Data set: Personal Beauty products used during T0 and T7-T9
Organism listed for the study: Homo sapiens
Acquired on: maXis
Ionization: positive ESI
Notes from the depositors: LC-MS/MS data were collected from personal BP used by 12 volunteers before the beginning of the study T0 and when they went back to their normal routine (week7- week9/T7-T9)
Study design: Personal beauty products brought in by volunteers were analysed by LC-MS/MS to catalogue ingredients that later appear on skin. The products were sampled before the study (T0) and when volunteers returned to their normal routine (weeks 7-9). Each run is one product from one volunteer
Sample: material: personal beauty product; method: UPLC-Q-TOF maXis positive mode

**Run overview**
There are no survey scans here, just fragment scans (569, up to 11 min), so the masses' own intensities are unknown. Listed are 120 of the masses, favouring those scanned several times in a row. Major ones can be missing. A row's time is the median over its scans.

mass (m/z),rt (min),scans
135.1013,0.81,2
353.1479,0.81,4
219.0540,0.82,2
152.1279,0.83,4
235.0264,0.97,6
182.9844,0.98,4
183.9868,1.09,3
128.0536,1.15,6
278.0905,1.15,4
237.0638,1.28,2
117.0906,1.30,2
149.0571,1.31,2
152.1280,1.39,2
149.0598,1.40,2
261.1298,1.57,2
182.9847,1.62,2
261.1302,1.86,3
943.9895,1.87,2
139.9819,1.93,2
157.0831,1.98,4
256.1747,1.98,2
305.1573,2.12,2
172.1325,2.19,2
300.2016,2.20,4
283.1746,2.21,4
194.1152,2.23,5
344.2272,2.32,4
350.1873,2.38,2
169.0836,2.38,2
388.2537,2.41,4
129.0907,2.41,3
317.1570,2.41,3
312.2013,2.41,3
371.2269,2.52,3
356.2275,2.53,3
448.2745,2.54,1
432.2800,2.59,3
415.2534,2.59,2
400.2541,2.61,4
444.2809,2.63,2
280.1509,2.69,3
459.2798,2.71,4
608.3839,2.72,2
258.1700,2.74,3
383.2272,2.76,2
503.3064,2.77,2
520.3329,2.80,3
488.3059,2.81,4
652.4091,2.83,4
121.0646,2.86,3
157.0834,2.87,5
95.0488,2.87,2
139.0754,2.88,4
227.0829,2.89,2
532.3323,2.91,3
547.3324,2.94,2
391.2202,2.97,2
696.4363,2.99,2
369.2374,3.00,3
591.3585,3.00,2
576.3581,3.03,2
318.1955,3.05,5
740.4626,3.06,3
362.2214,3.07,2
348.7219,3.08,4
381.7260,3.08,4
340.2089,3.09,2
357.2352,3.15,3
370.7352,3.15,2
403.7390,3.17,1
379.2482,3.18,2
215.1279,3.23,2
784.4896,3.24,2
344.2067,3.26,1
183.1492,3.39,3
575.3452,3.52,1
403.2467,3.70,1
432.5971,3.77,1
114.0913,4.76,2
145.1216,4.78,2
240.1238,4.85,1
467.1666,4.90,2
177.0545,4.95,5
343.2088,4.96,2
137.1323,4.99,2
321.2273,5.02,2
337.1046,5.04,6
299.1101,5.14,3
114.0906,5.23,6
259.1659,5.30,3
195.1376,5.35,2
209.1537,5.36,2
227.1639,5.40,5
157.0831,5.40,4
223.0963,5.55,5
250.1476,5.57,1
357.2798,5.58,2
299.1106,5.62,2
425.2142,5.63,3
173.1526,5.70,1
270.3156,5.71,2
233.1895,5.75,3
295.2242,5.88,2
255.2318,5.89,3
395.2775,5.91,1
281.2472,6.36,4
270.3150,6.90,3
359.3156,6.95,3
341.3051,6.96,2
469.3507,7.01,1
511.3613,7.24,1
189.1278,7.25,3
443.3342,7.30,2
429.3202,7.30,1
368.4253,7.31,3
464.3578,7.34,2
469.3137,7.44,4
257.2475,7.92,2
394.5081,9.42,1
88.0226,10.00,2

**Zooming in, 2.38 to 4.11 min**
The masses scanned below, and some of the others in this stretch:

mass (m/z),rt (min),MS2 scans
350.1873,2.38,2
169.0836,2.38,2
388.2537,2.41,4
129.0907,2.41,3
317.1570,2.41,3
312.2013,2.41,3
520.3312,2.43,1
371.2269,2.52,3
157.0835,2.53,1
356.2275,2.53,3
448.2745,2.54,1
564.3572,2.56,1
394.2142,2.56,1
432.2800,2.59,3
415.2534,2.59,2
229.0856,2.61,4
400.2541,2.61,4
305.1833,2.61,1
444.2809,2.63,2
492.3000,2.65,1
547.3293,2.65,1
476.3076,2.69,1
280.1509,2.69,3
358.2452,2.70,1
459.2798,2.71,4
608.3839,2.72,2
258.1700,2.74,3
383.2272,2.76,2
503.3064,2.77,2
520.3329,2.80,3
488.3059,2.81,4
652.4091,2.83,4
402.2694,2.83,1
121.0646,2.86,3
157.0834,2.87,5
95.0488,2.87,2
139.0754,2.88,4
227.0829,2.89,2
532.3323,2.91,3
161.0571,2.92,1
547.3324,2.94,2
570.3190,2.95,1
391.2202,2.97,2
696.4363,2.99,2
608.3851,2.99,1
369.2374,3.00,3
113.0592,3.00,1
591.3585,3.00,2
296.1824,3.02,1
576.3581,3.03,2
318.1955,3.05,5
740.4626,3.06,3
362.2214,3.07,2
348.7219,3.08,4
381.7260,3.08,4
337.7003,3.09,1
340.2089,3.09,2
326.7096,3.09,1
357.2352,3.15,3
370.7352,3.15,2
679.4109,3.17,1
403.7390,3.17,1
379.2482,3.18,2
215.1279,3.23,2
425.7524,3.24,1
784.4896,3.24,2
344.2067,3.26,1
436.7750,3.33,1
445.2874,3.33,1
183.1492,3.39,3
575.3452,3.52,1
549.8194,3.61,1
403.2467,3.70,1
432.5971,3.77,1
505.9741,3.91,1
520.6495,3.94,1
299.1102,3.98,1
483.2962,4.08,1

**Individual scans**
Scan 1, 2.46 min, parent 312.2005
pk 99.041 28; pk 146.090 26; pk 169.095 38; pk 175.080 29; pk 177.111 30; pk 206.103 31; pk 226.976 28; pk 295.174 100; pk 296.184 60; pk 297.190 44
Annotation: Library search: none. Ranked ion formulas (unconfirmed): C13H30NO7+ 0.12. Mass differences fit NH3 to 295.174.

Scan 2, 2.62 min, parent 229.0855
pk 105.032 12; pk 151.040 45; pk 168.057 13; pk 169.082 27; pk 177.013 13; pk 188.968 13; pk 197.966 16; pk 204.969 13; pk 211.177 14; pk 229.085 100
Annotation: Tentative composition C14H13O3+.

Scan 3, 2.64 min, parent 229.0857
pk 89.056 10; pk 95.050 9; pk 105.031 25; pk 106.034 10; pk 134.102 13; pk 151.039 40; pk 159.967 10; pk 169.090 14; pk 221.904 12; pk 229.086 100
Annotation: Likely formula C14H12O3 ([M+H]+, ion C14H13O3+).

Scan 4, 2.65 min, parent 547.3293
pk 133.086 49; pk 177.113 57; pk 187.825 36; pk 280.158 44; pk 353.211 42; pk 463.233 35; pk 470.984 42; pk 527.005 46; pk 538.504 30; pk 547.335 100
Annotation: Tentative composition C24H51O13+. This scan alone may not settle the call. Much of the strong signal is not assigned to this ion.

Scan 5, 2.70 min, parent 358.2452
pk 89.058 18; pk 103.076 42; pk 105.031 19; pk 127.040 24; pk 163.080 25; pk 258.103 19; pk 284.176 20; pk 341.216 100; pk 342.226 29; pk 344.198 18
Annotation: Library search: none. No confident formula.

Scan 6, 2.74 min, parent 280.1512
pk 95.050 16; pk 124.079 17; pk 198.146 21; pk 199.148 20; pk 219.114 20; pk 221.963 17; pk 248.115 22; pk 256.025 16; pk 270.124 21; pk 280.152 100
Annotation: Tentative composition C13H23NNaO4+. This ion alone may not settle the call.

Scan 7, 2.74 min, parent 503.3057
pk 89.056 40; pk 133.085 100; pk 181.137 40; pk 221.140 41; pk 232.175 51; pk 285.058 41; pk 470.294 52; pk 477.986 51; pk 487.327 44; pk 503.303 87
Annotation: The ion is C22H47O12+. This scan alone may not settle the call. Much of the strong signal is not assigned to this ion.

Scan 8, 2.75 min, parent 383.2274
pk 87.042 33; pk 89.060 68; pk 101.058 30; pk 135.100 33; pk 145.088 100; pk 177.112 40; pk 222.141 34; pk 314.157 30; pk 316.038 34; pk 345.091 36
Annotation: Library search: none. No confident formula. By mass alone: 135.100 C6H15O3+, 89.060 C4H9O2+. Often a marker: 89.060 (polyethylene glycol unit); isomers are possible.

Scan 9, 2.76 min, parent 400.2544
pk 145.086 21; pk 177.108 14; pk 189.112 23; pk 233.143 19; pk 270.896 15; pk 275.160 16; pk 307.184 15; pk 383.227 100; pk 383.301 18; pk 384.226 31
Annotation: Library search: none. No confident formula. Mass differences fit NH3 to 383.227.

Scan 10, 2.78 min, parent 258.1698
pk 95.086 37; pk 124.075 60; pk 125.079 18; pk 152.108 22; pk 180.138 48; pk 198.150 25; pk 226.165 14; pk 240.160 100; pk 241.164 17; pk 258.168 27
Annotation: Likely formula C13H23NO4 ([M+H]+, ion C13H24NO4+).
Annotated peaks: m/z 95.086 C7H11+; m/z 124.075 C7H10NO+; m/z 180.138 C11H18NO+; m/z 198.150 C11H20NO2+; m/z 240.160 C13H22NO3+; m/z 258.168 C13H24NO4+ (precursor)

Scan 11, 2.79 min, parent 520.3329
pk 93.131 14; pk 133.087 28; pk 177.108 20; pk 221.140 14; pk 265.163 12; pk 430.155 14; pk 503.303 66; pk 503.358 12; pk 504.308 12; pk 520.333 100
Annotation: Tentative composition C22H50NO12+.

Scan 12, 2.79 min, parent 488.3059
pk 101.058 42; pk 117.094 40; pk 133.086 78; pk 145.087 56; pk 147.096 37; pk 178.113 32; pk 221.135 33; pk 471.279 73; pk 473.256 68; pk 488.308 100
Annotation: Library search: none. No confident formula. Mass differences fit NH3 to 471.279.

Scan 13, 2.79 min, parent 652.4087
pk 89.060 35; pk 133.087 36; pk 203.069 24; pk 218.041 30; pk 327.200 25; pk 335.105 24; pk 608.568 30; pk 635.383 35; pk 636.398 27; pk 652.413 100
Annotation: Tentative composition C28H62NO15+. This scan alone may not settle the call.

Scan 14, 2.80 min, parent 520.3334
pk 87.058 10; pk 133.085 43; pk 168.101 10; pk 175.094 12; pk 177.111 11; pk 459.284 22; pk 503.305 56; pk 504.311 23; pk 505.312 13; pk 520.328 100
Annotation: [M+NH4]+ of C22H46O12; best candidate, uncertain: undecaethylene glycol, OCCOCCOCCOCCOCCOCCOCCOCCOCCOCCOCCO.

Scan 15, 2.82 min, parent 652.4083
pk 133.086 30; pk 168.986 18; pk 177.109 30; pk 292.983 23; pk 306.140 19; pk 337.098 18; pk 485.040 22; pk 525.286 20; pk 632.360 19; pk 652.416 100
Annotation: Tentative composition C28H62NO15+. This scan alone may not settle the call.

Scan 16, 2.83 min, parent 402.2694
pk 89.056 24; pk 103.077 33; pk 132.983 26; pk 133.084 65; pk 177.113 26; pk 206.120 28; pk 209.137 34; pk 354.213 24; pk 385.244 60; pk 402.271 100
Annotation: Tentative composition C17H40NO9+. Much of the strong signal is not assigned to this ion.

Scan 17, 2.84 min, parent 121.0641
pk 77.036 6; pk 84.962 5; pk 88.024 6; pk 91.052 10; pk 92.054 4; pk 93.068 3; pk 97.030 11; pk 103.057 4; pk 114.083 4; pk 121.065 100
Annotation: The ion is C8H9O+. This scan alone may not settle the call.

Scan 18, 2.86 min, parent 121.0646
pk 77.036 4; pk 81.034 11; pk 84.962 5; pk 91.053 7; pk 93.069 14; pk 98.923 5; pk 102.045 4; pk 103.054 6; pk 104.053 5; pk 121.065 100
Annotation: The ion is C8H9O+.
Annotated peaks: m/z 81.034 C5H5O+; m/z 91.053 C7H7+; m/z 93.069 C7H9+; m/z 103.054 C8H7+; m/z 121.065 C8H9O+ (precursor)

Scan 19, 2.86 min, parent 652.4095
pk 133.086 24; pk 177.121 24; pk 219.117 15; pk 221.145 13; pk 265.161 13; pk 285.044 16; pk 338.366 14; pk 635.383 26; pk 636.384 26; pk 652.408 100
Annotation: Tentative composition C28H62NO15+. This scan alone may not settle the call.

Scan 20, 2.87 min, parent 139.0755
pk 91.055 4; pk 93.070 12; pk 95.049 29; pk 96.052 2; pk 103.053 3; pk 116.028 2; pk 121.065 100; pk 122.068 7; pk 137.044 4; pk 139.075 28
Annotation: Likely formula C8H10O2 ([M+H]+, ion C8H11O2+).
Annotated peaks: m/z 91.055 C7H7+; m/z 93.070 C7H9+; m/z 95.049 C6H7O+; m/z 121.065 C8H9O+; m/z 139.075 C8H11O2+ (precursor)

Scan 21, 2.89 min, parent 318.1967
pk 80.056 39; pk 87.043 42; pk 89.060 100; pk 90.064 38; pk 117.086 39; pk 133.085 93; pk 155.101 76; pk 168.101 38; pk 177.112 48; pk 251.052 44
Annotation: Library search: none. No confident formula. By mass alone: 89.060 C4H9O2+, 87.043 C4H7O2+. Often a marker: 89.060 (polyethylene glycol unit); isomers are possible.

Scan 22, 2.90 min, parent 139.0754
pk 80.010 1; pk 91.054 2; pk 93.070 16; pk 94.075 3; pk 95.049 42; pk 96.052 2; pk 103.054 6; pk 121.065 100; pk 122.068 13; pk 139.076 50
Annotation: Likely formula C8H10O2 ([M+H]+, ion C8H11O2+).
Annotated peaks: m/z 93.070 C7H9+; m/z 95.049 C6H7O+; m/z 103.054 C8H7+; m/z 121.065 C8H9O+; m/z 139.076 C8H11O2+ (precursor)

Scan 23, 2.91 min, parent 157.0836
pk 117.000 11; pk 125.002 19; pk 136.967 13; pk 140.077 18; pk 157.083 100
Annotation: Tentative composition C6H14NaO3+. This ion alone may not settle the call.

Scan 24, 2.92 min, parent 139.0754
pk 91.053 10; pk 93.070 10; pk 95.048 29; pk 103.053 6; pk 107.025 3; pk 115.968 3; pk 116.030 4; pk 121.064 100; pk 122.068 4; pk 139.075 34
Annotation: Likely formula C8H10O2 ([M+H]+, ion C8H11O2+).
Annotated peaks: m/z 91.053 C7H7+; m/z 93.070 C7H9+; m/z 95.048 C6H7O+; m/z 103.053 C8H7+; m/z 121.064 C8H9O+; m/z 139.075 C8H11O2+ (precursor)

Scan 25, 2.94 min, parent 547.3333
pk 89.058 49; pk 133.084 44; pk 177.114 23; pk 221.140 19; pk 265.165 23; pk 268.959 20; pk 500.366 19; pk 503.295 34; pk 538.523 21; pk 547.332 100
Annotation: Tentative composition C24H51O13+. This scan alone may not settle the call. Much of the strong signal is not assigned to this ion.

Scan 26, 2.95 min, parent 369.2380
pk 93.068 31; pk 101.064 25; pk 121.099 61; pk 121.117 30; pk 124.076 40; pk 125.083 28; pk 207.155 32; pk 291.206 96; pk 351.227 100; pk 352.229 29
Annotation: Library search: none. No confident formula. Mass differences fit H2O to 351.227.

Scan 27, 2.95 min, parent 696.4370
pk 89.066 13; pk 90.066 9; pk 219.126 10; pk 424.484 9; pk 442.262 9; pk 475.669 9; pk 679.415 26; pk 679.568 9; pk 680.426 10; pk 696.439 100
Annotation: Tentative composition C30H66NO16+. This scan alone may not settle the call.

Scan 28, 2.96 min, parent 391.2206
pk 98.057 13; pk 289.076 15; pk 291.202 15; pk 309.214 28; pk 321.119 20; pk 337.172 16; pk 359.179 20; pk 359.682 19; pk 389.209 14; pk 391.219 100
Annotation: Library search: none. No confident formula.

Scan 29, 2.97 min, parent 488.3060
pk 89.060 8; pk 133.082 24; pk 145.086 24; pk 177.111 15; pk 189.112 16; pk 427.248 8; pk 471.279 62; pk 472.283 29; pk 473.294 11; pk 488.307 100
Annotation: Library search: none. No confident formula. Mass differences fit NH3 to 471.279. By mass alone: 89.060 C4H9O2+.

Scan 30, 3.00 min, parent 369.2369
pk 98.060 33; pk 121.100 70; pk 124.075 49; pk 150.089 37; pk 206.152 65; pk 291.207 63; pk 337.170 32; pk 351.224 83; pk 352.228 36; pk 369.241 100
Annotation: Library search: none. Ranked ion formulas (unconfirmed): C19H33N2O5+ 0.41. Mass differences fit H2O to 351.224.

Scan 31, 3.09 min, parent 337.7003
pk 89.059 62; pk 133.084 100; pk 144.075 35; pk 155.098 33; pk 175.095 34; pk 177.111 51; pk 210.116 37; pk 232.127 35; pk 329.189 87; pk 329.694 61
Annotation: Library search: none. No confident formula. By mass alone: 89.059 C4H9O2+. Often a marker: 89.059 (polyethylene glycol unit); isomers are possible.

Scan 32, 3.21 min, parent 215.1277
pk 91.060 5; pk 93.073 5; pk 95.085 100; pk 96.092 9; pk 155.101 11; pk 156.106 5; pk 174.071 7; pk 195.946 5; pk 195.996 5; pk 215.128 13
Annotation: Tentative composition C11H19O4+. This spectrum alone may not be enough to confirm it.
Annotated peaks: m/z 95.085 C7H11+; m/z 215.128 C11H19O4+ (precursor)
Ranked candidates for C11H18O4 [M+H]+: [2-(acetyloxymethyl)cyclopentyl]methyl acetate, CC(=O)OCC1CCCC1COC(C)=O: 6%; [1-(acetyloxymethyl)cyclopentyl]methyl acetate, CC(=O)OCC1(COC(C)=O)CCCC1: 4%; not listed: 90%

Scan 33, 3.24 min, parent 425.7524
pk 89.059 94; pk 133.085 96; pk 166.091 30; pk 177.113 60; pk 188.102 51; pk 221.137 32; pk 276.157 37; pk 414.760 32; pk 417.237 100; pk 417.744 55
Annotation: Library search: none. No confident formula. By mass alone: 89.059 C4H9O2+. Often a marker: 89.059 (polyethylene glycol unit); isomers are possible.

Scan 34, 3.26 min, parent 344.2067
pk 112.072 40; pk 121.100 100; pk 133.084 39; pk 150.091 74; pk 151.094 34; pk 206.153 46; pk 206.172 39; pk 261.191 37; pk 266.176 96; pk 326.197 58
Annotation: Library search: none. No confident formula. Mass differences fit H2O to 326.197.

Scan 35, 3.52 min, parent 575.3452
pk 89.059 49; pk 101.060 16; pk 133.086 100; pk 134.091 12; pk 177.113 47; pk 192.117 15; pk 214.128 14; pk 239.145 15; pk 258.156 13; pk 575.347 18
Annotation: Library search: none. No confident formula. By mass alone: 89.059 C4H9O2+. Often a marker: 89.059 (polyethylene glycol unit); isomers are possible.

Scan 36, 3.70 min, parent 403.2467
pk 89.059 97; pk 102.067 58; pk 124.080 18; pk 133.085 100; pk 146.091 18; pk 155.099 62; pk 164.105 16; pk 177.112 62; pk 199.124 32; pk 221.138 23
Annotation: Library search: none. No confident formula. By mass alone: 146.091 C5H12N3O2+, 89.059 C4H9O2+. Often a marker: 89.059 (polyethylene glycol unit); isomers are possible.

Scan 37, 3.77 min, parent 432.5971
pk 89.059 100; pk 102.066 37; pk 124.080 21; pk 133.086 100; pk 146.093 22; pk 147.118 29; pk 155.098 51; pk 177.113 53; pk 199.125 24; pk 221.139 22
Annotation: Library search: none. No confident formula. By mass alone: 147.118 C11H15+, 89.059 C4H9O2+. Often a marker: 89.059 (polyethylene glycol unit); isomers are possible.

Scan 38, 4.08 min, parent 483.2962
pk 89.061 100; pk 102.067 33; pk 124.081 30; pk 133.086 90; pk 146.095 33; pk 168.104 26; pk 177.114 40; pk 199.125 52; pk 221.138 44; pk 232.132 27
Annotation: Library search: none. No confident formula. By mass alone: 89.061 C4H9O2+. Often a marker: 89.061 (polyethylene glycol unit); isomers are possible.

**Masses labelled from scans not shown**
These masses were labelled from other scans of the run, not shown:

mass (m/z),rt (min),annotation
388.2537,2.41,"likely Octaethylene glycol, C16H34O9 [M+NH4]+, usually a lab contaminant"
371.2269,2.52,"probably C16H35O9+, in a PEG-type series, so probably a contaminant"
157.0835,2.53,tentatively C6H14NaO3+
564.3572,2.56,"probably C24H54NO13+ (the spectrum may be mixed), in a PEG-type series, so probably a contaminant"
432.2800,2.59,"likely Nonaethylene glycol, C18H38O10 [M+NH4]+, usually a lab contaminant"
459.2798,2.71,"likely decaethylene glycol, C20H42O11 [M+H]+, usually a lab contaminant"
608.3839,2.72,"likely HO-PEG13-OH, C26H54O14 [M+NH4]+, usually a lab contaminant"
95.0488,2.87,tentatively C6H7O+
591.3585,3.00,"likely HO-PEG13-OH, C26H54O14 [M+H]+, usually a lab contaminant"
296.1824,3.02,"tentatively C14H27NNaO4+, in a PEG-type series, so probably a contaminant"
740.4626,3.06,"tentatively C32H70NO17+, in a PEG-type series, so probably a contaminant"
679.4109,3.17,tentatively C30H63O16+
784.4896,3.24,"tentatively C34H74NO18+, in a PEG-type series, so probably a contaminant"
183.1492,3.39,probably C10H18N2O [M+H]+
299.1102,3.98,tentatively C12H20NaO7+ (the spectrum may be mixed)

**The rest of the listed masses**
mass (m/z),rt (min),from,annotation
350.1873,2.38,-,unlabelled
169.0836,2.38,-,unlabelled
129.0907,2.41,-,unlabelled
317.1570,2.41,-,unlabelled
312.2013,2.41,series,"probably an ethoxylated polymer, one of a series 44.026 Da apart in neutral mass"
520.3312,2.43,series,"probably an ethoxylated polymer, one of a series 44.026 Da apart in neutral mass"
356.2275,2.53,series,"probably an ethoxylated polymer, one of a series 44.026 Da apart in neutral mass"
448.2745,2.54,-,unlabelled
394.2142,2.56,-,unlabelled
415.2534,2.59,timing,"probably [M+H]+ of the molecule that gives 432.2800 (likely Nonaethylene glycol), usually a lab contaminant"
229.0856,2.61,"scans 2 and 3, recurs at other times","probably C14H12O3 [M+H]+ (perhaps background, or a peak's tail)"
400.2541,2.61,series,"probably an ethoxylated polymer, one of a series 44.026 Da apart in neutral mass"
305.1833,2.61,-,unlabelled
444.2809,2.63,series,"probably an ethoxylated polymer, one of a series 44.026 Da apart in neutral mass"
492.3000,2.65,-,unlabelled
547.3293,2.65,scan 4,"tentatively C24H51O13+ (the spectrum may be mixed), in a PEG-type series, so probably a contaminant"
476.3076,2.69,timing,"probably [M+NH4]+ of the molecule that gives 459.2798 (likely decaethylene glycol), usually a lab contaminant"
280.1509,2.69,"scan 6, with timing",probably [M+Na]+ of the molecule that gives 258.1700 (C13H23NO4)
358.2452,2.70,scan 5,unlabelled
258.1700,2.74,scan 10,probably C13H23NO4 [M+H]+
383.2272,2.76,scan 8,unlabelled
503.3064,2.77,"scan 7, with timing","probably [M+H]+ of the molecule that gives 520.3329 (tentatively undecaethylene glycol), usually a lab contaminant"
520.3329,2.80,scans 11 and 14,"tentatively undecaethylene glycol, C22H46O12 [M+NH4]+, usually a lab contaminant"
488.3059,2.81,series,"probably an ethoxylated polymer, one of a series 44.026 Da apart in neutral mass"
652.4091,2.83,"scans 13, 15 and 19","tentatively C28H62NO15+, in a PEG-type series, so probably a contaminant"
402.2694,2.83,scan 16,tentatively C17H40NO9+ (the spectrum may be mixed)
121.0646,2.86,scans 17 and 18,probably C8H9O+
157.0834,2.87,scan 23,tentatively C6H14NaO3+
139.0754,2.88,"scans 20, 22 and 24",probably C8H10O2 [M+H]+
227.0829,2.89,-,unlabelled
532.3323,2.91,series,"probably an ethoxylated polymer, one of a series 44.026 Da apart in neutral mass"
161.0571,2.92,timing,probably [M+Na]+ of the molecule that gives 139.0754 (C8H10O2)
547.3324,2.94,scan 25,"tentatively C24H51O13+ (the spectrum may be mixed), in a PEG-type series, so probably a contaminant"
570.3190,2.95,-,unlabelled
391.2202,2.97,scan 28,unlabelled
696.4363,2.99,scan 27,"tentatively C30H66NO16+, in a PEG-type series, so probably a contaminant"
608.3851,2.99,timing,"probably [M+NH4]+ of the molecule that gives 591.3585 (likely HO-PEG13-OH), usually a lab contaminant"
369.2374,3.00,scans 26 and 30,unlabelled
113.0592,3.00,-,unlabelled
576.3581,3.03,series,"probably an ethoxylated polymer, one of a series 44.026 Da apart in neutral mass"
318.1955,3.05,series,"probably an ethoxylated polymer, one of a series 44.026 Da apart in neutral mass"
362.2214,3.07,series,"probably an ethoxylated polymer, one of a series 44.026 Da apart in neutral mass"
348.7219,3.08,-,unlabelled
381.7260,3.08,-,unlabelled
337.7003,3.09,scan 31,unlabelled
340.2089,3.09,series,"probably an ethoxylated polymer, one of a series 44.026 Da apart in neutral mass"
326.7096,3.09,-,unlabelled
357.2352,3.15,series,"probably an ethoxylated polymer, one of a series 44.026 Da apart in neutral mass"
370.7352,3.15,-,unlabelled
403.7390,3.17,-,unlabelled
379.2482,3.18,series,"probably an ethoxylated polymer, one of a series 44.026 Da apart in neutral mass"
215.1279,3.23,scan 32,tentatively C11H19O4+
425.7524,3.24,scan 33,unlabelled
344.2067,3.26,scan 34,unlabelled
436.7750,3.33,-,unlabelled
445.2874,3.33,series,"probably an ethoxylated polymer, one of a series 44.026 Da apart in neutral mass"
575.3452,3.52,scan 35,unlabelled
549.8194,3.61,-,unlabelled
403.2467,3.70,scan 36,unlabelled
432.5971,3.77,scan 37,unlabelled
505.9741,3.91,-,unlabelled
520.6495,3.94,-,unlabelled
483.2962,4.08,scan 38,unlabelled

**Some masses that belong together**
- At 2.59 min, 2 masses probably come from one molecule, likely Nonaethylene glycol (C18H38O10), usually a lab contaminant: 432.2800 [M+NH4]+ and 415.2534 [M+H]+.
- At 2.71 min, 2 masses probably come from one molecule, likely decaethylene glycol (C20H42O11), usually a lab contaminant: 459.2798 [M+H]+ and 476.3076 [M+NH4]+.
- At 2.74 min, 2 masses probably come from one molecule, C13H23NO4: 258.1700 [M+H]+ and 280.1509 [M+Na]+.
- At 2.80 min, 2 masses probably come from one molecule, tentatively undecaethylene glycol (C22H46O12), usually a lab contaminant: 520.3329 [M+NH4]+ and 503.3064 [M+H]+.
- At 2.88 min, 2 masses probably come from one molecule, C8H10O2: 139.0754 [M+H]+ and 161.0571 [M+Na]+.
- At 3.00 min, 2 masses probably come from one molecule, likely HO-PEG13-OH (C26H54O14), usually a lab contaminant: 591.3585 [M+H]+ and 608.3851 [M+NH4]+.